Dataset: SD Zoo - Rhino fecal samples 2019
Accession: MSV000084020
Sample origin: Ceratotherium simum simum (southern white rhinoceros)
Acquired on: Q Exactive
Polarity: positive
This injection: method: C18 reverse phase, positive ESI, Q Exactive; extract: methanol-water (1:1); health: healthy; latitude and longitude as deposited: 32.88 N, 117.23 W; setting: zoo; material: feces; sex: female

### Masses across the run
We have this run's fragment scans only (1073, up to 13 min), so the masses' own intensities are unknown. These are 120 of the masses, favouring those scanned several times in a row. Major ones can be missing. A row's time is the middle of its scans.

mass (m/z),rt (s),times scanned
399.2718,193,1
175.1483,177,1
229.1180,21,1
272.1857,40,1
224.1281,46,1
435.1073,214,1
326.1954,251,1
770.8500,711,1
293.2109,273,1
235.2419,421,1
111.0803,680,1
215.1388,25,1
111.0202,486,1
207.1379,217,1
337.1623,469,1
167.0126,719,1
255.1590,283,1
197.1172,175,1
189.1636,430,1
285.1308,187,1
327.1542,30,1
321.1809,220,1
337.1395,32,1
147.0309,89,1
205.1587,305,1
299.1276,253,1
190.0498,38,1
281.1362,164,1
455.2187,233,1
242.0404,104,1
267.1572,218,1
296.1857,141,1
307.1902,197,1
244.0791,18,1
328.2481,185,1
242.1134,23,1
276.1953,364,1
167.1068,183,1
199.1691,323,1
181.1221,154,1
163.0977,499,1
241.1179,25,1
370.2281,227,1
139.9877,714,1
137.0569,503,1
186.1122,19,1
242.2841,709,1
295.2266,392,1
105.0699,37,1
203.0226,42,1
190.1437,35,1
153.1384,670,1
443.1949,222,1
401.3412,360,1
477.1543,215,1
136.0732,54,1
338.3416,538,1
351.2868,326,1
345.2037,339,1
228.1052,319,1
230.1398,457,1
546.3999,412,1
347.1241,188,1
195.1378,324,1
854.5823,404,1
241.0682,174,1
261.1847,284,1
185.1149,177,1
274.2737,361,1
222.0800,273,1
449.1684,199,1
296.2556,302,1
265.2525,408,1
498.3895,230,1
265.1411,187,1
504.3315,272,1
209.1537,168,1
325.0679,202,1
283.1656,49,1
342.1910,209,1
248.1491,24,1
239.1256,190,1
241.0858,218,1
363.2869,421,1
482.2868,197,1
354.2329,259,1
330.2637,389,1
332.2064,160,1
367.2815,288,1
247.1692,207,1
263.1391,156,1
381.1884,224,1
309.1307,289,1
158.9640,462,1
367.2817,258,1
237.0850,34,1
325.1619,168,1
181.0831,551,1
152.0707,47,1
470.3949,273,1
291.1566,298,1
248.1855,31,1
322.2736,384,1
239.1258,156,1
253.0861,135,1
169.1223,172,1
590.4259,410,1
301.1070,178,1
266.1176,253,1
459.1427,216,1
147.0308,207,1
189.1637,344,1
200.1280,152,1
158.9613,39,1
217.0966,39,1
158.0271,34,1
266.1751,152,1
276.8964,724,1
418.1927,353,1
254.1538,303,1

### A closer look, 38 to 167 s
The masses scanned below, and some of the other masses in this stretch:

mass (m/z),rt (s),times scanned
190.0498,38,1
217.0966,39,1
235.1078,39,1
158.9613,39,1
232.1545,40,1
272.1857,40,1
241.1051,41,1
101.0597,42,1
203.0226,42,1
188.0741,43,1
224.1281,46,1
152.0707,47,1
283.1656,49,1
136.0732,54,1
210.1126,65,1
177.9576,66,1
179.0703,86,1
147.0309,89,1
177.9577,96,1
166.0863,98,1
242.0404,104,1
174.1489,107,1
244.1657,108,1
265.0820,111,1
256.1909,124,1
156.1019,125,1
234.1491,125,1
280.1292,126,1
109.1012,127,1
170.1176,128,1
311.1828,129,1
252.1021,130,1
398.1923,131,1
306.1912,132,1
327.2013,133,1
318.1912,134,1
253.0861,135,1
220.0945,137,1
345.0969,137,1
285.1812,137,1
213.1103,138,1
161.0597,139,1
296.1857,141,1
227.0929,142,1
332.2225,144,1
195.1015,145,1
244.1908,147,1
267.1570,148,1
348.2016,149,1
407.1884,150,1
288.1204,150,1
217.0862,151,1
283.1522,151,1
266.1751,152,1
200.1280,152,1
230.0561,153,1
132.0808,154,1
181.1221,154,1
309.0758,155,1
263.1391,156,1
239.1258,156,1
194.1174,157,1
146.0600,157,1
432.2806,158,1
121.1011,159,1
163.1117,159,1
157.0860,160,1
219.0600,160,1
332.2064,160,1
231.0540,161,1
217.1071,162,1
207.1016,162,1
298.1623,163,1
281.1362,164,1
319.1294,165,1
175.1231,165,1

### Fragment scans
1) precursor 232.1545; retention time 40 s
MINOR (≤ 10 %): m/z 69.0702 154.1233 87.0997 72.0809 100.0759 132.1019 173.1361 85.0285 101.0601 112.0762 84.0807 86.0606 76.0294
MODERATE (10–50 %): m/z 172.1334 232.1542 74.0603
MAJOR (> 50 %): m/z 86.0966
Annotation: Ion formula C11H22NO4+; adduct and structure open. Likely class: Carboxylic acids and derivatives.
Assigned peaks: 69.0702 = C5H9+; 72.0809 = C4H10N+; 74.0603 = C3H8NO+; 86.0966 = C5H12N+; 100.0759 = C5H10NO+; 132.1019 = C6H14NO2+; 154.1233 = C9H16NO+ (C2H6O3 lost); 172.1334 = C9H18NO2+ (C2H4O2 lost); 232.1542 = precursor

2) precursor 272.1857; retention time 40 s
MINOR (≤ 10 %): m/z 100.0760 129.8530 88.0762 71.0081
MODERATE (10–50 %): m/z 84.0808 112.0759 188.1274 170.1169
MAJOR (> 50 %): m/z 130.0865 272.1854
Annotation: Ion formula C14H26NO4+; adduct and structure open.
Assigned peaks: 84.0808 = C5H10N+; 88.0762 = C4H10NO+; 100.0760 = C5H10NO+; 112.0759 = C6H10NO+; 130.0865 = C6H12NO2+; 170.1169 = C9H16NO2+; 188.1274 = C9H18NO3+ (C5H8O lost); 272.1854 = precursor

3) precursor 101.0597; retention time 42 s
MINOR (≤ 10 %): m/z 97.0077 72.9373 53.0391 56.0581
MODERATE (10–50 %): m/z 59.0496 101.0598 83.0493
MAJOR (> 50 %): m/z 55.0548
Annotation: Ion formula C5H9O2+; adduct and structure open. Likely class: Lactones.
Assigned peaks: 55.0548 = C4H7+ (CH2O2 lost); 59.0496 = C3H7O+ (C2H2O lost); 83.0493 = C5H7O+ (H2O lost); 101.0598 = precursor

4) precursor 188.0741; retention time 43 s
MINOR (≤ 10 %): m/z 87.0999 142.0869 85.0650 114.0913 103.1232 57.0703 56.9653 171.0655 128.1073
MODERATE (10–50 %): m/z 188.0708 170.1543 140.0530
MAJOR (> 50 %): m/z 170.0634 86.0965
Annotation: Ion C8H14NO2S+, likely [M+H]+ of C8H13NO2S; structure open.
Assigned peaks: 57.0703 = C4H9+; 85.0650 = C5H9O+; 86.0965 = C5H12N+; 114.0913 = C6H12NO+ (C2H2OS lost); 128.1073 = C7H14NO+ (COS lost); 140.0530 = C7H10NS+ (CH4O2 lost); 142.0869 = C7H12NO2+ (CH2S lost); 170.0634 = C8H12NOS+ (H2O lost)

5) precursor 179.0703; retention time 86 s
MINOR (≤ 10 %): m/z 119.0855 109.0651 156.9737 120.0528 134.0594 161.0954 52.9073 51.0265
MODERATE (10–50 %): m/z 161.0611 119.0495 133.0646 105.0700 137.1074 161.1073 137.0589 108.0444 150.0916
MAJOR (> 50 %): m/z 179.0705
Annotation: Ion C10H11O3+, likely [M+H]+ of C10H10O3; structure open.

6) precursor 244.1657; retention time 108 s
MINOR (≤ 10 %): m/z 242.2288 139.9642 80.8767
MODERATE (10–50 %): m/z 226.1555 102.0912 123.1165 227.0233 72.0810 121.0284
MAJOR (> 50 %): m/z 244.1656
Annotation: Tentative composition C11H22N3O3+.
Assigned peaks: 72.0810 = C4H10N+; 102.0912 = C5H12NO+; 121.0284 = C7H5O2+; 123.1165 = C9H15+; 226.1555 = C11H20N3O2+ (H2O lost); 244.1656 = precursor

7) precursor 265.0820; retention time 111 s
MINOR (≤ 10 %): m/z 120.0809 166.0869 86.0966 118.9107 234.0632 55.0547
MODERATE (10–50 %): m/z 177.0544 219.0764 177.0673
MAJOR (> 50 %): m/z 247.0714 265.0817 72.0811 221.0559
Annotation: Tentative composition C12H13N2O5+.
Assigned peaks: 55.0547 = C4H7+; 120.0809 = C8H10N+; 166.0869 = C9H12NO2+ (C3HNO3 lost); 177.0544 = C10H9O3+ (C2H4N2O2 lost); 219.0764 = C11H11N2O3+ (CH2O2 lost); 221.0559 = C10H9N2O4+ (C2H4O lost); 247.0714 = C12H11N2O4+ (H2O lost); 265.0817 = precursor

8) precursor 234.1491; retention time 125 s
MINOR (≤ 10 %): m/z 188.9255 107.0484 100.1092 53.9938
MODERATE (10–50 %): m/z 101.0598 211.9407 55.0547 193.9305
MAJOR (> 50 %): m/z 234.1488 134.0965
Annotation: Tentative composition C14H20NO2+. This spectrum alone may not be enough to confirm it.
Assigned peaks: 55.0547 = C4H7+; 101.0598 = C5H9O2+; 107.0484 = C7H7O+; 134.0965 = C9H12N+; 234.1488 = precursor

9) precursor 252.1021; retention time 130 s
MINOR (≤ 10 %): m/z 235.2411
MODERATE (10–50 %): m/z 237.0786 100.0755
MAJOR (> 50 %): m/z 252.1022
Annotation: Ion formula C16H14NO2+; adduct and structure open.
Assigned peaks: 237.0786 = C15H11NO2+•; 252.1022 = precursor

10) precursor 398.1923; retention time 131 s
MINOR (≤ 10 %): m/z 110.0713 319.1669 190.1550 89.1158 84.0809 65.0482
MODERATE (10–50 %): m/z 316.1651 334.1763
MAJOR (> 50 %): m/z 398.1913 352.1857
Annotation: Tentative composition C18H28N3O7+.
Assigned peaks: 84.0809 = C5H10N+; 110.0713 = C5H8N3+; 190.1550 = C8H20N3O2+; 316.1651 = C17H22N3O3+; 334.1763 = C17H24N3O4+ (CH2O2 + H2O lost); 352.1857 = C17H26N3O5+ (CH2O2 lost); 398.1913 = precursor

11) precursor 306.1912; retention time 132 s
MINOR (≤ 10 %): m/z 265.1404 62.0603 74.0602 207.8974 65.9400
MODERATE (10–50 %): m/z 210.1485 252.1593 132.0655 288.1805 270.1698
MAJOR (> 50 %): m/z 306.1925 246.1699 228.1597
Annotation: Ion C14H28NO6+, likely [M+H]+ of C14H27NO6; structure open.
Assigned peaks: 62.0603 = C2H8NO+; 74.0602 = C3H8NO+; 132.0655 = C5H10NO3+; 210.1485 = C12H20NO2+; 228.1597 = C12H22NO3+ (C2H6O3 lost); 246.1699 = C12H24NO4+ (C2H4O2 lost); 252.1593 = C14H22NO3+ (3 H2O lost); 270.1698 = C14H24NO4+ (2 H2O lost); 288.1805 = C14H26NO5+ (H2O lost); 306.1925 = precursor

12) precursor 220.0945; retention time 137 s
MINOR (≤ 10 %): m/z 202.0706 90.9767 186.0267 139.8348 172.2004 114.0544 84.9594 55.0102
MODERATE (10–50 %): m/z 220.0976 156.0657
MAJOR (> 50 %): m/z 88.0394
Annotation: Tentative composition C10H15NNaO3+.
Assigned peaks: 88.0394 = C3H6NO2+; 114.0544 = C5H8NO2+; 156.0657 = C7H10NO3+ (C3H5Na lost)

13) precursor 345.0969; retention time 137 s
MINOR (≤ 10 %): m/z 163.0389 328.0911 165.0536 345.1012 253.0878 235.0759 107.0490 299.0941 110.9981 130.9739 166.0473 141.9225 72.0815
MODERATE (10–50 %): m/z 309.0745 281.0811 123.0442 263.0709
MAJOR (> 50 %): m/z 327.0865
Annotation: Ion C18H17O7+, likely [M+H]+ of C18H16O7; structure open.
Assigned peaks: 107.0490 = C7H7O+; 123.0442 = C7H7O2+; 163.0389 = C9H7O3+; 165.0536 = C9H9O3+; 235.0759 = C16H11O2+; 263.0709 = C17H11O3+; 281.0811 = C17H13O4+ (CH2O2 + H2O lost); 327.0865 = C18H15O6+ (H2O lost)

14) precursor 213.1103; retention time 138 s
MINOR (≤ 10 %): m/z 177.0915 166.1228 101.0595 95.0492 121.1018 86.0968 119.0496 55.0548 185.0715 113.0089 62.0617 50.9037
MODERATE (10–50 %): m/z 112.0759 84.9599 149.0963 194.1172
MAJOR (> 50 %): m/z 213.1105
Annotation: Low-mass fragments fit 101.0595 C5H9O2+, 95.0492 C6H7O+, 55.0548 C4H7+. No confident formula. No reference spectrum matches.

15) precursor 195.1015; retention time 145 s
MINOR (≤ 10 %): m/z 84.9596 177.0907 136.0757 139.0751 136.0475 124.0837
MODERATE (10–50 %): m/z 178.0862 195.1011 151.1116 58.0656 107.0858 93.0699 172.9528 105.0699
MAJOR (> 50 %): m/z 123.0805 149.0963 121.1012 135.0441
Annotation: Ion C11H15O3+, likely [M+H]+ of C11H14O3; structure open.
Assigned peaks: 93.0699 = C7H9+; 105.0699 = C8H9+ (C3H6O3 lost); 107.0858 = C8H11+ (C3H4O3 lost); 121.1012 = C9H13+ (C2H2O3 lost); 123.0805 = C8H11O+ (C3H4O2 lost); 135.0441 = C8H7O2+ (C3H8O lost); 139.0751 = C8H11O2+ (C3H4O lost); 149.0963 = C10H13O+ (CH2O2 lost); 151.1116 = C10H15O+ (CO2 lost); 177.0907 = C11H13O2+ (H2O lost); 195.1011 = precursor

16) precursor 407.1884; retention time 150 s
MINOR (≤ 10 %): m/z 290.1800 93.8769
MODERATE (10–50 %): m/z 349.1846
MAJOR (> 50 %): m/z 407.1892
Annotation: Tentative composition C16H32NaO10+.

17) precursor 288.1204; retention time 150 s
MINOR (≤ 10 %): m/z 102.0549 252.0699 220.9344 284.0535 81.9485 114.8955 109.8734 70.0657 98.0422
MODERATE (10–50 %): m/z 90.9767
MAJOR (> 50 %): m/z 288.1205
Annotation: Tentative composition C14H19NNaO4+. This ion alone may not settle the call.

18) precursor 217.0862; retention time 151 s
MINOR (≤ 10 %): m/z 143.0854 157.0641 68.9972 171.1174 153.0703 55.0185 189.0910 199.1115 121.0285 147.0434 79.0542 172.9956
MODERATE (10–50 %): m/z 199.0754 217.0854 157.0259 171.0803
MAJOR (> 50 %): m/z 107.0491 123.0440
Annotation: Tentative composition C13H13O3+.
Assigned peaks: 55.0185 = C3H3O+; 68.9972 = C3HO2+; 79.0542 = C6H7+; 107.0491 = C7H7O+; 121.0285 = C7H5O2+ (C6H8O lost); 123.0440 = C7H7O2+ (C6H6O lost); 143.0854 = C11H11+ (C2H2O3 lost); 147.0434 = C9H7O2+ (C4H6O lost); 153.0703 = C12H9+ (CH2O2 + H2O lost); 157.0641 = C11H9O+ (C2H4O2 lost); 171.0803 = C12H11O+ (CH2O2 lost); 189.0910 = C12H13O2+ (CO lost); 199.0754 = C13H11O2+ (H2O lost); 217.0854 = precursor

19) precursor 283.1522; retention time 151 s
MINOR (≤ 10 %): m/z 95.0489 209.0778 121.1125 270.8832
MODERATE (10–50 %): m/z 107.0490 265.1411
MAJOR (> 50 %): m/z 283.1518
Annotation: Tentative composition C13H24NaO5+. A better scan would help confirm this.
Assigned peaks: 95.0489 = C6H7O+; 107.0490 = C7H7O+; 209.0778 = C9H14NaO4+ (C4H10O lost); 265.1411 = C13H22NaO4+ (H2O lost); 283.1518 = precursor

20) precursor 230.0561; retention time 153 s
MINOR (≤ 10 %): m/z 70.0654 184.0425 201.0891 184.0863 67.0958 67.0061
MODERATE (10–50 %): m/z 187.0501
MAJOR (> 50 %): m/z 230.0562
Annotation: Tentative composition C11H8N3O3+. A better scan would help confirm this.

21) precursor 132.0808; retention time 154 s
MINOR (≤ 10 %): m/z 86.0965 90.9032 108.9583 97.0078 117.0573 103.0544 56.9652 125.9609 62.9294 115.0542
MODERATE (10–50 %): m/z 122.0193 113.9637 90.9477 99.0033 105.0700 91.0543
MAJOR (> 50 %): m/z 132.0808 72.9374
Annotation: Tentative composition C9H10N+. Much of the strong signal is not assigned to this ion.

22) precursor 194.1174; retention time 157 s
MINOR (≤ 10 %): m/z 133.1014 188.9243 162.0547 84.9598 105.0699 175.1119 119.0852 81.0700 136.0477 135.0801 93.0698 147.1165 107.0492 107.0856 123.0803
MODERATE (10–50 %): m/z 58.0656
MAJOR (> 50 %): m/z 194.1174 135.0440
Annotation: [M]+ of C11H16NO2; best candidate, uncertain: (4-carboxyphenyl)methyl-trimethylazanium, C[N+](C)(C)Cc1ccc(C(=O)O)cc1.
Chance of each structure for C11H16NO2 [M]+: (4-carboxyphenyl)methyl-trimethylazanium, C[N+](C)(C)Cc1ccc(C(=O)O)cc1: 51%; (3-carboxyphenyl)methyl-trimethylazanium, C[N+](C)(C)Cc1cccc(C(=O)O)c1: 6%; something else: 43%
Assigned peaks: 58.0656 = C3H8N+; 81.0700 = C6H9+; 93.0698 = C7H9+; 105.0699 = C8H9+ (C3H7NO2 lost); 107.0492 = C7H7O+ (C4H9NO lost); 119.0852 = C9H11+ (C2H5NO2 lost); 133.1014 = C10H13+ (CH3NO2 lost); 135.0440 = C8H7O2+ (C3H9N lost); 135.0801 = C9H11O+ (C2H5NO lost); 194.1174 = precursor

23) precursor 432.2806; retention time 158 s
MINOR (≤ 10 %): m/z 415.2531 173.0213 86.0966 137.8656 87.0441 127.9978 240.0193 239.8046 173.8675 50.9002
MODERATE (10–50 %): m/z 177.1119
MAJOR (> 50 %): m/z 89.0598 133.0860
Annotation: [M+NH4]+ of C18H38O10, probably Nonaethylene glycol, OCCOCCOCCOCCOCCOCCOCCOCCOCCO.
Chance of each structure for C18H38O10 [M+NH4]+: Nonaethylene glycol, OCCOCCOCCOCCOCCOCCOCCOCCOCCO: 86%; something else: 14%
Assigned peaks: 87.0441 = C4H7O2+; 89.0598 = C4H9O2+ from *CCOCCO; 133.0860 = C6H13O3+ from *CCOCCOCCO; 177.1119 = C8H17O4+ from *CCOCCOCCOCCO; 415.2531 = C18H39O10+ (NH3 lost)

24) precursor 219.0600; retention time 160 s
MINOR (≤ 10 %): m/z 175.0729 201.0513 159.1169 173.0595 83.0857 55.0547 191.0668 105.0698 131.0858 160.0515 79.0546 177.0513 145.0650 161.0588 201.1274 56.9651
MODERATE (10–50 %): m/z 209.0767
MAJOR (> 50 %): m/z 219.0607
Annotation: Low-mass fragments fit 131.0858 C10H11+, 105.0698 C8H9+, 79.0546 C6H7+. No confident formula. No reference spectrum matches.

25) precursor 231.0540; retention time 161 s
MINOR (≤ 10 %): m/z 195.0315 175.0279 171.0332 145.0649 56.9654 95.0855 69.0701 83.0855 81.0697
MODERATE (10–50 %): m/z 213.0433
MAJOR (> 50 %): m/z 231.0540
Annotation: Reads as metal adduct ion.

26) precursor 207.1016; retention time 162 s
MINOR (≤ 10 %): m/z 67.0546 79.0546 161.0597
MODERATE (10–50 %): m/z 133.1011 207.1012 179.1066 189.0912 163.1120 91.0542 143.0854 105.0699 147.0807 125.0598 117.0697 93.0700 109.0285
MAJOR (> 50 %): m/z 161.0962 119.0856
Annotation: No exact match. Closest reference: Terrecyclic Acid, C=C1C(=O)CC2C3CCC(C(=O)O)C12CC3(C)C ([M+H]+ 249.1485), shifted by -42.0470 (-C3H6). Ion C12H15O3+, neutral C12H14O3. Treat the relationship as a lead only.
Assigned peaks: 79.0546 = C6H7+; 91.0542 = C7H7+; 93.0700 = C7H9+; 105.0699 = C8H9+; 109.0285 = C6H5O2+ (C6H10O lost); 117.0697 = C9H9+ (C3H6O3 lost); 119.0856 = C9H11+ (C3H4O3 lost); 133.1011 = C10H13+ (C2H2O3 lost); 143.0854 = C11H11+ (CH2O2 + H2O lost); 147.0807 = C10H11O+ (C2H4O2 lost); 161.0962 = C11H13O+ (CH2O2 lost); 179.1066 = C11H15O2+ (CO lost); 189.0912 = C12H13O2+ (H2O lost); 207.1012 = precursor

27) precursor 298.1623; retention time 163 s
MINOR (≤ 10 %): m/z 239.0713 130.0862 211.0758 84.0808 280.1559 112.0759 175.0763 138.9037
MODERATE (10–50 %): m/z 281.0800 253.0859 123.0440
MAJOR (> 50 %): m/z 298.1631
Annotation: Low-mass fragments fit 130.0862 C6H12NO2+, 112.0759 C6H10NO+, 84.0808 C5H10N+. Commonly read as 84.0808 (lysine or pipecolate immonium), though other structures fit. No confident formula. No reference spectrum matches.

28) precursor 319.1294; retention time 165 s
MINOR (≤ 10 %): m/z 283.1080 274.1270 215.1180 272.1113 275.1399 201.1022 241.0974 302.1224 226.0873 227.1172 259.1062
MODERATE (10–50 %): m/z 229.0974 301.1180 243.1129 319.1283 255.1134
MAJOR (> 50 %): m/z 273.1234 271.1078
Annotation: Ion C16H19N2O5+, likely [M+H]+ of C16H18N2O5; structure open.
Assigned peaks: 201.1022 = C12H13N2O+; 215.1180 = C13H15N2O+; 229.0974 = C13H13N2O2+ (C3H6O3 lost); 241.0974 = C14H13N2O2+ (C2H6O3 lost); 243.1129 = C14H15N2O2+ (C2H4O3 lost); 255.1134 = C15H15N2O2+ (CH2O2 + H2O lost); 271.1078 = C15H15N2O3+ (CH4O2 lost); 273.1234 = C15H17N2O3+ (CH2O2 lost); 275.1399 = C15H19N2O3+ (CO2 lost); 283.1080 = C16H15N2O3+ (2 H2O lost); 301.1180 = C16H17N2O4+ (H2O lost); 319.1283 = precursor

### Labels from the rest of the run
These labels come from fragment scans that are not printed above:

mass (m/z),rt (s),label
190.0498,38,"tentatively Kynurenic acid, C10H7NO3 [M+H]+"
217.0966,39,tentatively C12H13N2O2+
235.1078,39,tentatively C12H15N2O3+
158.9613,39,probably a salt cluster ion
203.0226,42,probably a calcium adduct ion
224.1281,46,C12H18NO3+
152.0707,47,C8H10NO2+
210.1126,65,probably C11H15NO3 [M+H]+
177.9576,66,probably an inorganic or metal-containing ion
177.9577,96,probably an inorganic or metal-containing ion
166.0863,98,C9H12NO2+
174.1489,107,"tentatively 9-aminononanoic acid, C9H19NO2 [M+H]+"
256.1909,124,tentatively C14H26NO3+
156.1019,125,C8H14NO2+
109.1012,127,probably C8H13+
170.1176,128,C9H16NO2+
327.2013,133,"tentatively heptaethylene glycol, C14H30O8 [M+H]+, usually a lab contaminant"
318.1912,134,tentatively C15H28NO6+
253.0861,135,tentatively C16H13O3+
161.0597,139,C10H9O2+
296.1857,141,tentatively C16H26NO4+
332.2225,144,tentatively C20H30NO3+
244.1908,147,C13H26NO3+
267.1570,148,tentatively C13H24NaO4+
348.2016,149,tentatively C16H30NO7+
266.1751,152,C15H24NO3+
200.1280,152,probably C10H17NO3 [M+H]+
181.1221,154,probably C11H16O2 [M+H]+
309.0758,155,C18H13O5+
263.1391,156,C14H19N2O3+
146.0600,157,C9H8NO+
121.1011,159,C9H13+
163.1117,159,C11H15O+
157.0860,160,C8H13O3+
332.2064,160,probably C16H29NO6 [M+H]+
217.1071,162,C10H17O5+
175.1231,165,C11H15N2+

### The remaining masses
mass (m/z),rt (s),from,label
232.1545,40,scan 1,C11H22NO4+
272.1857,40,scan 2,C14H26NO4+
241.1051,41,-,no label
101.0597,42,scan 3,C5H9O2+
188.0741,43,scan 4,probably C8H13NO2S [M+H]+
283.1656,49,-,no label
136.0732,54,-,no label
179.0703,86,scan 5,probably C10H10O3 [M+H]+
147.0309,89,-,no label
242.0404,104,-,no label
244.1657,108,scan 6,tentatively C11H22N3O3+
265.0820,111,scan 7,tentatively C12H13N2O5+
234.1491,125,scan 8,tentatively C14H20NO2+
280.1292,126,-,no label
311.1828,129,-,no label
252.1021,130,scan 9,C16H14NO2+
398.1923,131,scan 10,tentatively C18H28N3O7+
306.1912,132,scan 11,probably C14H27NO6 [M+H]+
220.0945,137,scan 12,tentatively C10H15NNaO3+
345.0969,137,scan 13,probably C18H16O7 [M+H]+
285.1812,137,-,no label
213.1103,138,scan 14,no label
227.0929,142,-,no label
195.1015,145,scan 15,probably C11H14O3 [M+H]+
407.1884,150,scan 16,tentatively C16H32NaO10+
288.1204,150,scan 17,tentatively C14H19NNaO4+
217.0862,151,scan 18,tentatively C13H13O3+
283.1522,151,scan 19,tentatively C13H24NaO5+
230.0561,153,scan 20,tentatively C11H8N3O3+
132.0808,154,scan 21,tentatively C9H10N+ (the spectrum may be mixed)
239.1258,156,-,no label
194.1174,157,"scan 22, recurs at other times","tentatively (4-carboxyphenyl)methyl-trimethylazanium, C11H16NO2 [M]+, usually a lab contaminant (perhaps background, or a peak's tail)"
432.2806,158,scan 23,"likely Nonaethylene glycol, C18H38O10 [M+NH4]+, usually a lab contaminant"
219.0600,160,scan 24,no label
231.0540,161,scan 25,probably a metal adduct ion
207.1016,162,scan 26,probably C12H14O3 [M+H]+
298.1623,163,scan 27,no label
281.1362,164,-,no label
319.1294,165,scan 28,probably C16H18N2O5 [M+H]+